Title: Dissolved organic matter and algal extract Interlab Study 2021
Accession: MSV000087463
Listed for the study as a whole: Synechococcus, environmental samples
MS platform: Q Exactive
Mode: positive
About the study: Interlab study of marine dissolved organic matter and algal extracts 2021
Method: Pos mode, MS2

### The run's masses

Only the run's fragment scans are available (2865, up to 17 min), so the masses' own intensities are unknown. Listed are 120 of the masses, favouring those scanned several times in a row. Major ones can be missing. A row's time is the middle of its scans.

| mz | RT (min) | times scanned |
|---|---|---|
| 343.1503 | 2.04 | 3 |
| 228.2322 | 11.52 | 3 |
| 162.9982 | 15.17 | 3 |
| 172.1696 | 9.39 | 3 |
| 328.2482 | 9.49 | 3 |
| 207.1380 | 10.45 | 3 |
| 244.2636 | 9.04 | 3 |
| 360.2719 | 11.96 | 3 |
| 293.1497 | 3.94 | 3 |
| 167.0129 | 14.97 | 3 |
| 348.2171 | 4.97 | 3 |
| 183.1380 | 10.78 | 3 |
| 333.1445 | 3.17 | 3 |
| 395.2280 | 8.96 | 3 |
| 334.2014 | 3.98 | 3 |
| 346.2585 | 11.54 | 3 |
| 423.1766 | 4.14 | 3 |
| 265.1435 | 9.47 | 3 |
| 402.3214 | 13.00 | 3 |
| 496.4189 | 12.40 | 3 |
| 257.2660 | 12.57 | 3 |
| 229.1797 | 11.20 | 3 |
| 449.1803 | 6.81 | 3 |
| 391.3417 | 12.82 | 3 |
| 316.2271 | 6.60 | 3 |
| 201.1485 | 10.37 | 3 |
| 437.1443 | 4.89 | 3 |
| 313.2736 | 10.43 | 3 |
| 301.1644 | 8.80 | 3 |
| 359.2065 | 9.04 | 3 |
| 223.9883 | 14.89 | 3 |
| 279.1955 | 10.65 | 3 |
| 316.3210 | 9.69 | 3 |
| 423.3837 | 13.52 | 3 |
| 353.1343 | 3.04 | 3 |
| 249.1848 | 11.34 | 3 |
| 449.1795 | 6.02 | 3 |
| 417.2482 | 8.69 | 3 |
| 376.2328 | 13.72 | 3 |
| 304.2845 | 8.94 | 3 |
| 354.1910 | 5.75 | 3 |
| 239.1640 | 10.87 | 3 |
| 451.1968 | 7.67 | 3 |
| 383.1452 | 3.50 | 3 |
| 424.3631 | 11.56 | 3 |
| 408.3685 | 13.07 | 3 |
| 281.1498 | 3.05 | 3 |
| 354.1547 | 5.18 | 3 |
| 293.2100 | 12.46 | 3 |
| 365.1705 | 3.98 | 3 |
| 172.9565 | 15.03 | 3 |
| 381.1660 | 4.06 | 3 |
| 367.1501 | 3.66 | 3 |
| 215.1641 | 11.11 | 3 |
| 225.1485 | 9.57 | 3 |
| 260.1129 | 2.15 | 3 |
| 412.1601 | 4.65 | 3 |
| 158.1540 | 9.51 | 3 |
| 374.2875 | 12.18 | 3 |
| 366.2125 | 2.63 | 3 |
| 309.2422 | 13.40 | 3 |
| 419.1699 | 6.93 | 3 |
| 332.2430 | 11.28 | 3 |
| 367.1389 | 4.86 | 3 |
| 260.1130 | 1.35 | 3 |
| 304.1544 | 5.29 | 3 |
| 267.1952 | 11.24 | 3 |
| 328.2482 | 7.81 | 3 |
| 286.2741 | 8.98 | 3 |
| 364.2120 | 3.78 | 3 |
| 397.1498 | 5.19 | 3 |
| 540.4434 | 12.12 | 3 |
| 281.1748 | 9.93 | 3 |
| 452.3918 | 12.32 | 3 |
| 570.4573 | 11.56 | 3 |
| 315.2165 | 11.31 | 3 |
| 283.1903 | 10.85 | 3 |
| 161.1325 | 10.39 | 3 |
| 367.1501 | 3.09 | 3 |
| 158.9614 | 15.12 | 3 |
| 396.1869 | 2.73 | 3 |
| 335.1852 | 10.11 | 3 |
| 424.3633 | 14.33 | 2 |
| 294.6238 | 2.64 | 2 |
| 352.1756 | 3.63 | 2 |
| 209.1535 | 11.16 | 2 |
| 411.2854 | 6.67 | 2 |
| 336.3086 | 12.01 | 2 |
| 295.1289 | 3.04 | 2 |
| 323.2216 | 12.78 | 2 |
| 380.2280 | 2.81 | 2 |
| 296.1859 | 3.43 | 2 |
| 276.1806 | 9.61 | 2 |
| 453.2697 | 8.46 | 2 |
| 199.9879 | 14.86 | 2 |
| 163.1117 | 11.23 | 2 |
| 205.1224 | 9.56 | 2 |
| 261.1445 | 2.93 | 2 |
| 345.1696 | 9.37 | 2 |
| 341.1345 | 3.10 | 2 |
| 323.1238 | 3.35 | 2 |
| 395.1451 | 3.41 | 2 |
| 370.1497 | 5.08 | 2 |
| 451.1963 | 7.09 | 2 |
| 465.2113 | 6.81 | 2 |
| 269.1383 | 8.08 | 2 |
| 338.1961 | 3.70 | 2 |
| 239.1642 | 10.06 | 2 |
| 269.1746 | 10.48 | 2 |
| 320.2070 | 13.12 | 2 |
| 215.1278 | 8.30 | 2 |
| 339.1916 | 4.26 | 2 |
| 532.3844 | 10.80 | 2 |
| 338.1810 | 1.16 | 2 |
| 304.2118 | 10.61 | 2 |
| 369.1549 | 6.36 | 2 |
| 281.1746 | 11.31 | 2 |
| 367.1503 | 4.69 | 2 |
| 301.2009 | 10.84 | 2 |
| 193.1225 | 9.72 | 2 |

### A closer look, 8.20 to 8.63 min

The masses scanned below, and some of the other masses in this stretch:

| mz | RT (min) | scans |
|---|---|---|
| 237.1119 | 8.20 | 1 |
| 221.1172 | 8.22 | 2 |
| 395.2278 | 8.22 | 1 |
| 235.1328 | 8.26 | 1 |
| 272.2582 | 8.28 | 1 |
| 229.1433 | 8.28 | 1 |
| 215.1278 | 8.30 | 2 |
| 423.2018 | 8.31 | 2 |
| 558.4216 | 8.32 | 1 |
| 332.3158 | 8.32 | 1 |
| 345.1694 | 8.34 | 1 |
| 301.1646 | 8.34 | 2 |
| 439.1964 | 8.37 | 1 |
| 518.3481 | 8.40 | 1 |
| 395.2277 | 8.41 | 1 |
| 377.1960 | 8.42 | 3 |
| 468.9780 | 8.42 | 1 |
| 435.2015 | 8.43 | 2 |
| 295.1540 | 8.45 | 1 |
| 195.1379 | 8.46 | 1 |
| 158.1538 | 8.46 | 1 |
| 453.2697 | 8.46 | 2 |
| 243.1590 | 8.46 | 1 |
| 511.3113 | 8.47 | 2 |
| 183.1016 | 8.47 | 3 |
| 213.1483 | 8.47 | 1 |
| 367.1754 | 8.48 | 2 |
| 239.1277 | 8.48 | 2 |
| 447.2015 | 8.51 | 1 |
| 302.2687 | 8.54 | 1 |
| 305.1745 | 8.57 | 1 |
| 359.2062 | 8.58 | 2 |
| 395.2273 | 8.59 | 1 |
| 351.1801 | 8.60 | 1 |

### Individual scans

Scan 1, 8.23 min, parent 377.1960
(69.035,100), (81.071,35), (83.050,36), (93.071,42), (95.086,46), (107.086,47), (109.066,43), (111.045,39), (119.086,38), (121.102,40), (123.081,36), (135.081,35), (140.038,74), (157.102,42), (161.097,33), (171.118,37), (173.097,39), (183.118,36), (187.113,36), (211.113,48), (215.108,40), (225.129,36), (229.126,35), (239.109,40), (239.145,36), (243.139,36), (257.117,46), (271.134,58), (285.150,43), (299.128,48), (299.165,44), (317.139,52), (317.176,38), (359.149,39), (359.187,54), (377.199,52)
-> C21H29O6+; most likely C21H28O6 as [M+H]+. No structure assigned. Confidence 0.70.
Peak formulas, by exact mass: 377.199 C21H29O6+ precursor; 359.187 C21H27O5+ loss of H2O; 317.176 C19H25O4+ loss of C2H4O2; 317.139 C18H21O5+ loss of C3H8O; 285.150 C18H21O3+ loss of C3H8O3; 271.134 C17H19O3+; 243.139 C16H19O2+; 239.145 C17H19O+; 225.129 C16H17O+; 215.108 C14H15O2+; 211.113 C15H15O+; 187.113 C13H15O+; 183.118 C14H15+; 173.097 C12H13O+; 171.118 C13H15+; 161.097 C11H13O+; 157.102 C12H13+; 119.086 C9H11+; 111.045 C6H7O2+; 109.066 C7H9O+; 107.086 C8H11+; 95.086 C7H11+; 93.071 C7H9+; 83.050 C5H7O+; 81.071 C6H9+; 69.035 C4H5O+

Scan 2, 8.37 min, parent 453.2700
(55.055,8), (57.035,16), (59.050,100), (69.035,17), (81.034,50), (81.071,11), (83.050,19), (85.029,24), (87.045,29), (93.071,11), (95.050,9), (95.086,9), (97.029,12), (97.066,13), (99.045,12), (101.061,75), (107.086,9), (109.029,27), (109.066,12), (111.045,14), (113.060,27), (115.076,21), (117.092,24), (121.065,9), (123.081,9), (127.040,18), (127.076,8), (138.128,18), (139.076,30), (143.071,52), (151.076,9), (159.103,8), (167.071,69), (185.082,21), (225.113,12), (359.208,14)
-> C21H41O10+; most likely C21H40O10 as [M+H]+. No structure assigned. Confidence 0.76.
Peak formulas, by exact mass: 359.208 C18H31O7+; 225.113 C12H17O4+; 185.082 C9H13O4+; 167.071 C9H11O3+; 159.103 C8H15O3+; 151.076 C9H11O2+; 143.071 C7H11O3+; 139.076 C8H11O2+; 127.076 C7H11O2+; 127.040 C6H7O3+; 121.065 C8H9O+; 117.092 C6H13O2+; 115.076 C6H11O2+; 113.060 C6H9O2+; 111.045 C6H7O2+; 109.066 C7H9O+; 109.029 C6H5O2+; 107.086 C8H11+; 101.061 C5H9O2+; 99.045 C5H7O2+; 97.066 C6H9O+; 97.029 C5H5O2+; 95.086 C7H11+; 95.050 C6H7O+; 93.071 C7H9+; 87.045 C4H7O2+; 85.029 C4H5O2+; 83.050 C5H7O+; 81.071 C6H9+; 81.034 C5H5O+; 69.035 C4H5O+; 59.050 C3H7O+; 57.035 C3H5O+; 55.055 C4H7+

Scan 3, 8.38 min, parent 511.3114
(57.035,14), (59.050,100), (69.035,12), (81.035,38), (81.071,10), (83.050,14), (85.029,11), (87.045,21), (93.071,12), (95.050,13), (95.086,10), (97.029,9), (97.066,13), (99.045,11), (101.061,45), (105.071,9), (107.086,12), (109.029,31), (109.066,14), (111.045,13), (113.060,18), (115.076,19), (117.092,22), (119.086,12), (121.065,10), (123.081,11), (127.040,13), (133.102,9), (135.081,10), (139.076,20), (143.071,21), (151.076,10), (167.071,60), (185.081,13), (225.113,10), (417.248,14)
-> Tentative composition C24H47O11+. Confidence 0.58.
Peak formulas, by exact mass: 225.113 C12H17O4+; 185.081 C9H13O4+; 167.071 C9H11O3+; 151.076 C9H11O2+; 143.071 C7H11O3+; 139.076 C8H11O2+; 127.040 C6H7O3+; 121.065 C8H9O+; 119.086 C9H11+; 117.092 C6H13O2+; 115.076 C6H11O2+; 113.060 C6H9O2+; 111.045 C6H7O2+; 109.066 C7H9O+; 109.029 C6H5O2+; 107.086 C8H11+; 105.071 C8H9+; 101.061 C5H9O2+; 99.045 C5H7O2+; 97.066 C6H9O+; 97.029 C5H5O2+; 95.086 C7H11+; 95.050 C6H7O+; 93.071 C7H9+; 87.045 C4H7O2+; 85.029 C4H5O2+; 83.050 C5H7O+; 81.071 C6H9+; 81.035 C5H5O+; 69.035 C4H5O+; 59.050 C3H7O+; 57.035 C3H5O+

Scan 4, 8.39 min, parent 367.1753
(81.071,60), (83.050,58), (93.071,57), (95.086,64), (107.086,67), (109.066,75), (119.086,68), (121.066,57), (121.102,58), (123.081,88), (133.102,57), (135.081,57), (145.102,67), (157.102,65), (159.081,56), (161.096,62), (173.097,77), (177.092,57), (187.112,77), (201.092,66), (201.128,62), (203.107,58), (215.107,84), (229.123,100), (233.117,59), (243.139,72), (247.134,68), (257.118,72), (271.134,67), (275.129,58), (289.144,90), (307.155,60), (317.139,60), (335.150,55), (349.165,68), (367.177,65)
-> Ion formula C19H27O7+; adduct and structure open. Confidence 1.00.
Peak formulas, by exact mass: 367.177 C19H27O7+ precursor; 275.129 C16H19O4+ loss of C3H8O3; 271.134 C17H19O3+; 257.118 C16H17O3+; 247.134 C15H19O3+; 243.139 C16H19O2+; 229.123 C15H17O2+; 215.107 C14H15O2+; 203.107 C13H15O2+; 201.128 C14H17O+; 201.092 C13H13O2+; 187.112 C13H15O+; 177.092 C11H13O2+; 173.097 C12H13O+; 161.096 C11H13O+; 159.081 C11H11O+; 157.102 C12H13+; 121.066 C8H9O+; 119.086 C9H11+; 109.066 C7H9O+; 107.086 C8H11+; 95.086 C7H11+; 93.071 C7H9+; 83.050 C5H7O+; 81.071 C6H9+

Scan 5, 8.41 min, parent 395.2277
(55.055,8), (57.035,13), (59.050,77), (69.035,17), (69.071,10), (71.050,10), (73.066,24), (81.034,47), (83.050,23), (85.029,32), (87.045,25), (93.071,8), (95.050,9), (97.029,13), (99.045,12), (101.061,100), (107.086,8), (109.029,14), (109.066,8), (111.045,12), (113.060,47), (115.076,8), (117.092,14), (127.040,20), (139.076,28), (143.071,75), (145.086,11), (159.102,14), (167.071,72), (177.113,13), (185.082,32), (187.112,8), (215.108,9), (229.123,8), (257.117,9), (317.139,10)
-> Tentative composition C18H35O9+. Confidence 0.59.
Peak formulas, by exact mass: 215.108 C14H15O2+; 187.112 C13H15O+; 185.082 C9H13O4+; 177.113 C8H17O4+; 167.071 C9H11O3+; 159.102 C8H15O3+; 143.071 C7H11O3+; 139.076 C8H11O2+; 127.040 C6H7O3+; 117.092 C6H13O2+; 115.076 C6H11O2+; 113.060 C6H9O2+; 111.045 C6H7O2+; 109.066 C7H9O+; 109.029 C6H5O2+; 107.086 C8H11+; 101.061 C5H9O2+; 99.045 C5H7O2+; 97.029 C5H5O2+; 95.050 C6H7O+; 93.071 C7H9+; 87.045 C4H7O2+; 85.029 C4H5O2+; 83.050 C5H7O+; 81.034 C5H5O+; 73.066 C4H9O+; 71.050 C4H7O+; 69.071 C5H9+; 69.035 C4H5O+; 59.050 C3H7O+; 57.035 C3H5O+; 55.055 C4H7+

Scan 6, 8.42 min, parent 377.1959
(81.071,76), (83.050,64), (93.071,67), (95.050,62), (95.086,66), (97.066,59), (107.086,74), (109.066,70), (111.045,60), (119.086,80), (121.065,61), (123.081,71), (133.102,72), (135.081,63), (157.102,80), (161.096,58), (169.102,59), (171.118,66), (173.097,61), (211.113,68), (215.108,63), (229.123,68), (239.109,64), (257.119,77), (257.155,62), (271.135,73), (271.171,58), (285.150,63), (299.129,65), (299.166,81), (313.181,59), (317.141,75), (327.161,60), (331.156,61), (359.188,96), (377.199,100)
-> Ion formula C21H29O6+; adduct and structure open. Confidence 1.00.
Peak formulas, by exact mass: 377.199 C21H29O6+ precursor; 359.188 C21H27O5+ loss of H2O; 331.156 C19H23O5+ loss of C2H6O; 327.161 C20H23O4+; 317.141 C18H21O5+ loss of C3H8O; 313.181 C20H25O3+ loss of CH2O2 + H2O; 299.166 C19H23O3+ loss of C2H6O3; 299.129 C18H19O4+; 285.150 C18H21O3+ loss of C3H8O3; 271.171 C18H23O2+; 271.135 C17H19O3+; 257.155 C17H21O2+; 257.119 C16H17O3+; 229.123 C15H17O2+; 215.108 C14H15O2+; 211.113 C15H15O+; 173.097 C12H13O+; 171.118 C13H15+; 169.102 C13H13+; 161.096 C11H13O+; 157.102 C12H13+; 121.065 C8H9O+; 119.086 C9H11+; 111.045 C6H7O2+; 109.066 C7H9O+; 107.086 C8H11+; 97.066 C6H9O+; 95.086 C7H11+; 95.050 C6H7O+; 93.071 C7H9+; 83.050 C5H7O+; 81.071 C6H9+

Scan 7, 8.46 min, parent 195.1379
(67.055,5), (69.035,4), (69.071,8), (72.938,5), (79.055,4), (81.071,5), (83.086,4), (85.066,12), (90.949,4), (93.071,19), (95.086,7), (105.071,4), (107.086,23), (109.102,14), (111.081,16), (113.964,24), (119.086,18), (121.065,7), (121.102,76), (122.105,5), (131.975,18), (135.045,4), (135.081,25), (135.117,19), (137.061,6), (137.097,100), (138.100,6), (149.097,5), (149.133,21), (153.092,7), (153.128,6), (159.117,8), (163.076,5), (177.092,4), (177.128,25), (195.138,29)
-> Ion formula C12H19O2+; adduct and structure open. Confidence 1.00.
Peak formulas, by exact mass: 195.138 C12H19O2+ precursor; 177.128 C12H17O+ loss of H2O; 159.117 C12H15+ loss of 2 H2O; 153.128 C10H17O+ loss of C2H2O; 153.092 C9H13O2+ loss of C3H6; 149.133 C11H17+ loss of CH2O2; 149.097 C10H13O+ loss of C2H6O; 137.097 C9H13O+ loss of C3H6O; 137.061 C8H9O2+ loss of C4H10; 135.117 C10H15+ loss of C2H4O2; 121.065 C8H9O+ loss of C4H10O; 119.086 C9H11+ loss of C3H8O2; 111.081 C7H11O+ loss of C5H8O; 109.102 C8H13+ loss of C4H6O2; 107.086 C8H11+ loss of C4H8O2; 95.086 C7H11+; 93.071 C7H9+; 85.066 C5H9O+; 81.071 C6H9+; 79.055 C6H7+; 69.071 C5H9+; 69.035 C4H5O+; 67.055 C5H7+

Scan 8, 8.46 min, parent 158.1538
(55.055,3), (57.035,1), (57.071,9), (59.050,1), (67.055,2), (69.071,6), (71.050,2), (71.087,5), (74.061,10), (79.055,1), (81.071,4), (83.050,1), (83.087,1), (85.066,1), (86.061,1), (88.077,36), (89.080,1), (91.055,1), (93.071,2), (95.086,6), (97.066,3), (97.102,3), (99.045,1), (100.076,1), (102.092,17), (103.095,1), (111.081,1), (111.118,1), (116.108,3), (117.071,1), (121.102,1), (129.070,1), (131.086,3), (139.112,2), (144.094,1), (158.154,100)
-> C9H20NO+; most likely C9H19NO as [M+H]+. No structure assigned. Confidence 0.95.
Peak formulas, by exact mass: 158.154 C9H20NO+ precursor; 116.108 C6H14NO+ loss of C3H6; 102.092 C5H12NO+ loss of C4H8; 100.076 C5H10NO+ loss of C4H10; 97.102 C7H13+ loss of C2H7NO; 95.086 C7H11+; 88.077 C4H10NO+ loss of C5H10; 81.071 C6H9+; 74.061 C3H8NO+ loss of C6H12; 71.087 C5H11+ loss of C4H9NO; 71.050 C4H7O+ loss of C5H13N; 69.071 C5H9+ loss of C4H11NO; 67.055 C5H7+; 57.071 C4H9+; 55.055 C4H7+
Chance of each structure for C9H19NO [M+H]+: Nonanamide, CCCCCCCCC(N)=O, p=32%; something else, p=68%

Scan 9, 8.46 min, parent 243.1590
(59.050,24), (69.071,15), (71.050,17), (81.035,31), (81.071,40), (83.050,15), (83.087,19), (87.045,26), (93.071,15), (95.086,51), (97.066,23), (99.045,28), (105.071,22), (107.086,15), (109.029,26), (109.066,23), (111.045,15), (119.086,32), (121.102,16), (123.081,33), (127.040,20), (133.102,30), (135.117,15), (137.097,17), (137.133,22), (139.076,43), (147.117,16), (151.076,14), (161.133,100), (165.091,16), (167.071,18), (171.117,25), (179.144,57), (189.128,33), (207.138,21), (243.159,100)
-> C13H23O4+; most likely C13H22O4 as [M+H]+. No structure assigned. Confidence 0.95.
Peak formulas, by exact mass: 243.159 C13H23O4+ precursor; 207.138 C13H19O2+ loss of 2 H2O; 189.128 C13H17O+ loss of 3 H2O; 179.144 C12H19O+ loss of CH2O2 + H2O; 171.117 C13H15+; 165.091 C10H13O2+; 161.133 C12H17+; 147.117 C11H15+; 139.076 C8H11O2+; 137.133 C10H17+; 137.097 C9H13O+; 135.117 C10H15+; 127.040 C6H7O3+; 119.086 C9H11+; 111.045 C6H7O2+; 109.066 C7H9O+; 109.029 C6H5O2+; 107.086 C8H11+; 105.071 C8H9+; 99.045 C5H7O2+; 97.066 C6H9O+; 95.086 C7H11+; 93.071 C7H9+; 87.045 C4H7O2+; 83.087 C6H11+; 83.050 C5H7O+; 81.071 C6H9+; 81.035 C5H5O+; 71.050 C4H7O+; 69.071 C5H9+; 59.050 C3H7O+

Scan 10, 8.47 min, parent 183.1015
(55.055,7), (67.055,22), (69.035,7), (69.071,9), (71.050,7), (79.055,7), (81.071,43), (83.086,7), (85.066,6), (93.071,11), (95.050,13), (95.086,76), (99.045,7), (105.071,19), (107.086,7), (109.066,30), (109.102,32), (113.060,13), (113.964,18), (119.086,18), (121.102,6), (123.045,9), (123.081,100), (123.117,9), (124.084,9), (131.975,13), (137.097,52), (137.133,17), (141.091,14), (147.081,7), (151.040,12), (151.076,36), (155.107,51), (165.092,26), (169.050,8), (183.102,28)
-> Ion formula C10H15O3+; adduct and structure open. Confidence 1.00.
Peak formulas, by exact mass: 183.102 C10H15O3+ precursor; 165.092 C10H13O2+ loss of H2O; 155.107 C9H15O2+ loss of CO; 151.076 C9H11O2+ loss of CH4O; 147.081 C10H11O+ loss of 2 H2O; 141.091 C8H13O2+ loss of C2H2O; 137.097 C9H13O+ loss of CH2O2; 123.045 C7H7O2+ loss of C3H8O; 119.086 C9H11+ loss of CH2O2 + H2O; 113.060 C6H9O2+ loss of C4H6O; 109.102 C8H13+ loss of C2H2O3; 109.066 C7H9O+ loss of C3H6O2; 107.086 C8H11+ loss of C2H4O3; 105.071 C8H9+ loss of C2H6O3; 99.045 C5H7O2+ loss of C5H8O; 95.086 C7H11+ loss of C3H4O3; 95.050 C6H7O+ loss of C4H8O2; 93.071 C7H9+ loss of C3H6O3; 85.066 C5H9O+ loss of C5H6O2; 83.086 C6H11+; 81.071 C6H9+; 79.055 C6H7+; 71.050 C4H7O+; 69.071 C5H9+; 69.035 C4H5O+; 67.055 C5H7+; 55.055 C4H7+

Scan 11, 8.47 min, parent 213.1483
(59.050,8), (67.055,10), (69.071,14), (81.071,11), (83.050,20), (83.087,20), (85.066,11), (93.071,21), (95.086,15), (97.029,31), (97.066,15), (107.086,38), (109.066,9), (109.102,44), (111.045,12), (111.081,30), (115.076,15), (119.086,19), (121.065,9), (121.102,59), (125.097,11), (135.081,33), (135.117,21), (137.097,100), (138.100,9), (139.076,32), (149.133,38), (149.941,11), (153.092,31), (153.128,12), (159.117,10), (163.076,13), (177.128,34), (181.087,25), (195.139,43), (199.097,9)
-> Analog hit: 5-Dodecanolide | CCCCCCCC1CCCC(=O)O1 | [M+H]+ | delta +13.9793 | +O -H2. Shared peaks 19, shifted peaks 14. Likely C12H20O3, observed as [M+H]+. The link is tentative.
Peak formulas, by exact mass: 195.139 C12H19O2+ loss of H2O; 177.128 C12H17O+ loss of 2 H2O; 153.128 C10H17O+ loss of C2H4O2; 153.092 C9H13O2+ loss of C3H8O; 139.076 C8H11O2+ loss of C4H10O; 137.097 C9H13O+ loss of C3H8O2; 135.117 C10H15+ loss of C2H6O3; 125.097 C8H13O+ loss of C4H8O2; 115.076 C6H11O2+ loss of C6H10O; 111.081 C7H11O+; 111.045 C6H7O2+; 109.102 C8H13+; 109.066 C7H9O+; 107.086 C8H11+; 97.066 C6H9O+; 97.029 C5H5O2+; 95.086 C7H11+; 93.071 C7H9+; 85.066 C5H9O+; 83.087 C6H11+; 83.050 C5H7O+; 81.071 C6H9+; 69.071 C5H9+; 67.055 C5H7+

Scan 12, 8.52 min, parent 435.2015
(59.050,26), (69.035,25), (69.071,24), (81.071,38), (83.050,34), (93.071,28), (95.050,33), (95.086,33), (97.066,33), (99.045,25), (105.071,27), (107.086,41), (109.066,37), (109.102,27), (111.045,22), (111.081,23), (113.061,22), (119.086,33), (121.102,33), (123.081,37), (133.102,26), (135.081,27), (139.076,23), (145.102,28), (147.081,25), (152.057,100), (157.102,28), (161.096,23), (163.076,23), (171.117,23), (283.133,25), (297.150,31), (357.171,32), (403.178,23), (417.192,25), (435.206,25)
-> C23H31O8+; most likely C23H30O8 as [M+H]+. No structure assigned. Confidence 0.82.
Peak formulas, by exact mass: 435.206 C23H31O8+ precursor; 417.192 C23H29O7+ loss of H2O; 403.178 C22H27O7+ loss of CH4O; 357.171 C21H25O5+ loss of C2H6O3; 297.150 C19H21O3+; 171.117 C13H15+; 163.076 C10H11O2+; 161.096 C11H13O+; 157.102 C12H13+; 147.081 C10H11O+; 139.076 C8H11O2+; 119.086 C9H11+; 113.061 C6H9O2+; 111.081 C7H11O+; 111.045 C6H7O2+; 109.102 C8H13+; 109.066 C7H9O+; 107.086 C8H11+; 105.071 C8H9+; 99.045 C5H7O2+; 97.066 C6H9O+; 95.086 C7H11+; 95.050 C6H7O+; 93.071 C7H9+; 83.050 C5H7O+; 81.071 C6H9+; 69.071 C5H9+; 69.035 C4H5O+; 59.050 C3H7O+

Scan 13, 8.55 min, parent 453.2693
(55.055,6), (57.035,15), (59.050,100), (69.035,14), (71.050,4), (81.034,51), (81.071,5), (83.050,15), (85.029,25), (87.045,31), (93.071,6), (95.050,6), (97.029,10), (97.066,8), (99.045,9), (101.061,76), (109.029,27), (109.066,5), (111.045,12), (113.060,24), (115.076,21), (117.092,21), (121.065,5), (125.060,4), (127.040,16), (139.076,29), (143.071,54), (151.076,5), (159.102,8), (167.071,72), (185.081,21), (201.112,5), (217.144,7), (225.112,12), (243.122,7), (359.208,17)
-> C21H41O10+; most likely C21H40O10 as [M+H]+. No structure assigned. Confidence 0.77.
Peak formulas, by exact mass: 359.208 C18H31O7+; 185.081 C9H13O4+; 167.071 C9H11O3+; 159.102 C8H15O3+; 151.076 C9H11O2+; 143.071 C7H11O3+; 139.076 C8H11O2+; 127.040 C6H7O3+; 125.060 C7H9O2+; 121.065 C8H9O+; 117.092 C6H13O2+; 115.076 C6H11O2+; 113.060 C6H9O2+; 111.045 C6H7O2+; 109.066 C7H9O+; 109.029 C6H5O2+; 101.061 C5H9O2+; 99.045 C5H7O2+; 97.066 C6H9O+; 97.029 C5H5O2+; 95.050 C6H7O+; 93.071 C7H9+; 87.045 C4H7O2+; 85.029 C4H5O2+; 83.050 C5H7O+; 81.071 C6H9+; 81.034 C5H5O+; 71.050 C4H7O+; 69.035 C4H5O+; 59.050 C3H7O+; 57.035 C3H5O+; 55.055 C4H7+

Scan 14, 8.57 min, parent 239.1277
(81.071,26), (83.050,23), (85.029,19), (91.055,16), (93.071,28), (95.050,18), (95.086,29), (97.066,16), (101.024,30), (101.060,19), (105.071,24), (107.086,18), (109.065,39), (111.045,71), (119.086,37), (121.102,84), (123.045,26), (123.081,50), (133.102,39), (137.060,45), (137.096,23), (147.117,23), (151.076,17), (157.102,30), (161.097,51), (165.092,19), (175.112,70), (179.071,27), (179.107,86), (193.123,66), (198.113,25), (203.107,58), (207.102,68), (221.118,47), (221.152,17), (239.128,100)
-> Neutral losses: CH4O to 207.102, CH2O2 to 193.123, C2H4O2 to 179.107, CH2O2 + H2O to 175.112. By mass alone: 137.096 C9H13O+, 123.045 C7H7O2+, 119.086 C9H11+, 111.045 C6H7O2+, 109.065 C7H9O+, 107.086 C8H11+, 105.071 C8H9+, 101.060 C5H9O2+, 101.024 C4H5O3+, 97.066 C6H9O+, 95.086 C7H11+, 95.050 C6H7O+, 93.071 C7H9+, 91.055 C7H7+, 85.029 C4H5O2+, 83.050 C5H7O+, 81.071 C6H9+. Possible markers: 91.055 (benzyl or tropylium). Formula: undetermined. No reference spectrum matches.

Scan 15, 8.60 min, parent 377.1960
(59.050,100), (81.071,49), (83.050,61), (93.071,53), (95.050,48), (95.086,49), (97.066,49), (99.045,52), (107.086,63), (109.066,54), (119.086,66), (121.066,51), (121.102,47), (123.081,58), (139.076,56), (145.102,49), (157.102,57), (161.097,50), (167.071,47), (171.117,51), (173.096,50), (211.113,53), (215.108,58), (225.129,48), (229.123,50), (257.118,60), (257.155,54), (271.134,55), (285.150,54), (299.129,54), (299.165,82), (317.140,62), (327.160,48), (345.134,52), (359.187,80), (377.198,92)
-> C21H29O6+; most likely C21H28O6 as [M+H]+. No structure assigned. Confidence 0.83.
Peak formulas, by exact mass: 377.198 C21H29O6+ precursor; 359.187 C21H27O5+ loss of H2O; 317.140 C18H21O5+ loss of C3H8O; 299.129 C18H19O4+; 285.150 C18H21O3+ loss of C3H8O3; 271.134 C17H19O3+; 257.155 C17H21O2+; 257.118 C16H17O3+; 229.123 C15H17O2+; 225.129 C16H17O+; 215.108 C14H15O2+; 211.113 C15H15O+; 171.117 C13H15+; 167.071 C9H11O3+; 161.097 C11H13O+; 157.102 C12H13+; 139.076 C8H11O2+; 121.066 C8H9O+; 119.086 C9H11+; 109.066 C7H9O+; 107.086 C8H11+; 99.045 C5H7O2+; 97.066 C6H9O+; 95.086 C7H11+; 95.050 C6H7O+; 93.071 C7H9+; 83.050 C5H7O+; 81.071 C6H9+; 59.050 C3H7O+

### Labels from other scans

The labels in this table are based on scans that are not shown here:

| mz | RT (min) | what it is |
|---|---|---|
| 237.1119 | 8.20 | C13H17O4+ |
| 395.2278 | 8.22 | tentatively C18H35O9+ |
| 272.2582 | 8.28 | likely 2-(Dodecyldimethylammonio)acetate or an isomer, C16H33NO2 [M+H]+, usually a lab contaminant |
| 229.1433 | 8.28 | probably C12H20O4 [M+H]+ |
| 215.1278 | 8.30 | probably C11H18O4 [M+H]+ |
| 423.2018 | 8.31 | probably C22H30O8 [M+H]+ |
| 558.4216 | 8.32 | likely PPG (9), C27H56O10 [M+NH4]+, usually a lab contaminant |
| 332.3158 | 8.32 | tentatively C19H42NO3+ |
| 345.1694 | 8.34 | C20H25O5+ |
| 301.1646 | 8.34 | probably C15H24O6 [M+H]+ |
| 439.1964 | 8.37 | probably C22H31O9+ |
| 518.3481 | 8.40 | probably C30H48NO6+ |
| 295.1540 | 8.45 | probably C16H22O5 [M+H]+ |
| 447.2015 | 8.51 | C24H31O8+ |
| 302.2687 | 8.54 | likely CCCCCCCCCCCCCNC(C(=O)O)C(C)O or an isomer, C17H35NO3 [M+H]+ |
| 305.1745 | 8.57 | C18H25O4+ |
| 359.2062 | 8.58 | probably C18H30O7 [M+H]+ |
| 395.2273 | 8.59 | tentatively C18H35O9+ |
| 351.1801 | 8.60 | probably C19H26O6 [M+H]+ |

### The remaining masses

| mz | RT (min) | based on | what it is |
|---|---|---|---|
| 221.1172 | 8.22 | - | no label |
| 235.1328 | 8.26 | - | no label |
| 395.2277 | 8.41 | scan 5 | tentatively C18H35O9+ |
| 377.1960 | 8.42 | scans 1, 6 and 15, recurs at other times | probably C21H28O6 [M+H]+ (perhaps background, or a peak's tail) |
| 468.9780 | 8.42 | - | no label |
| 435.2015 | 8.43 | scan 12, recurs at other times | probably C23H30O8 [M+H]+ (perhaps background, or a peak's tail) |
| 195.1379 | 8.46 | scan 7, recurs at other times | C12H19O2+ (perhaps background, or a peak's tail) |
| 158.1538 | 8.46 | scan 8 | probably C9H19NO [M+H]+ |
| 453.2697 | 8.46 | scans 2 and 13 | probably C21H40O10 [M+H]+ |
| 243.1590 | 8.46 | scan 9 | probably C13H22O4 [M+H]+ |
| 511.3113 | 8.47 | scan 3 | tentatively C24H47O11+ |
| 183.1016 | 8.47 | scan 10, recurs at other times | C10H15O3+ (perhaps background, or a peak's tail) |
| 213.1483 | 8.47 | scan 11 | probably C12H20O3 [M+H]+ |
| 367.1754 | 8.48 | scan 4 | C19H27O7+ |
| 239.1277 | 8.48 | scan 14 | no label |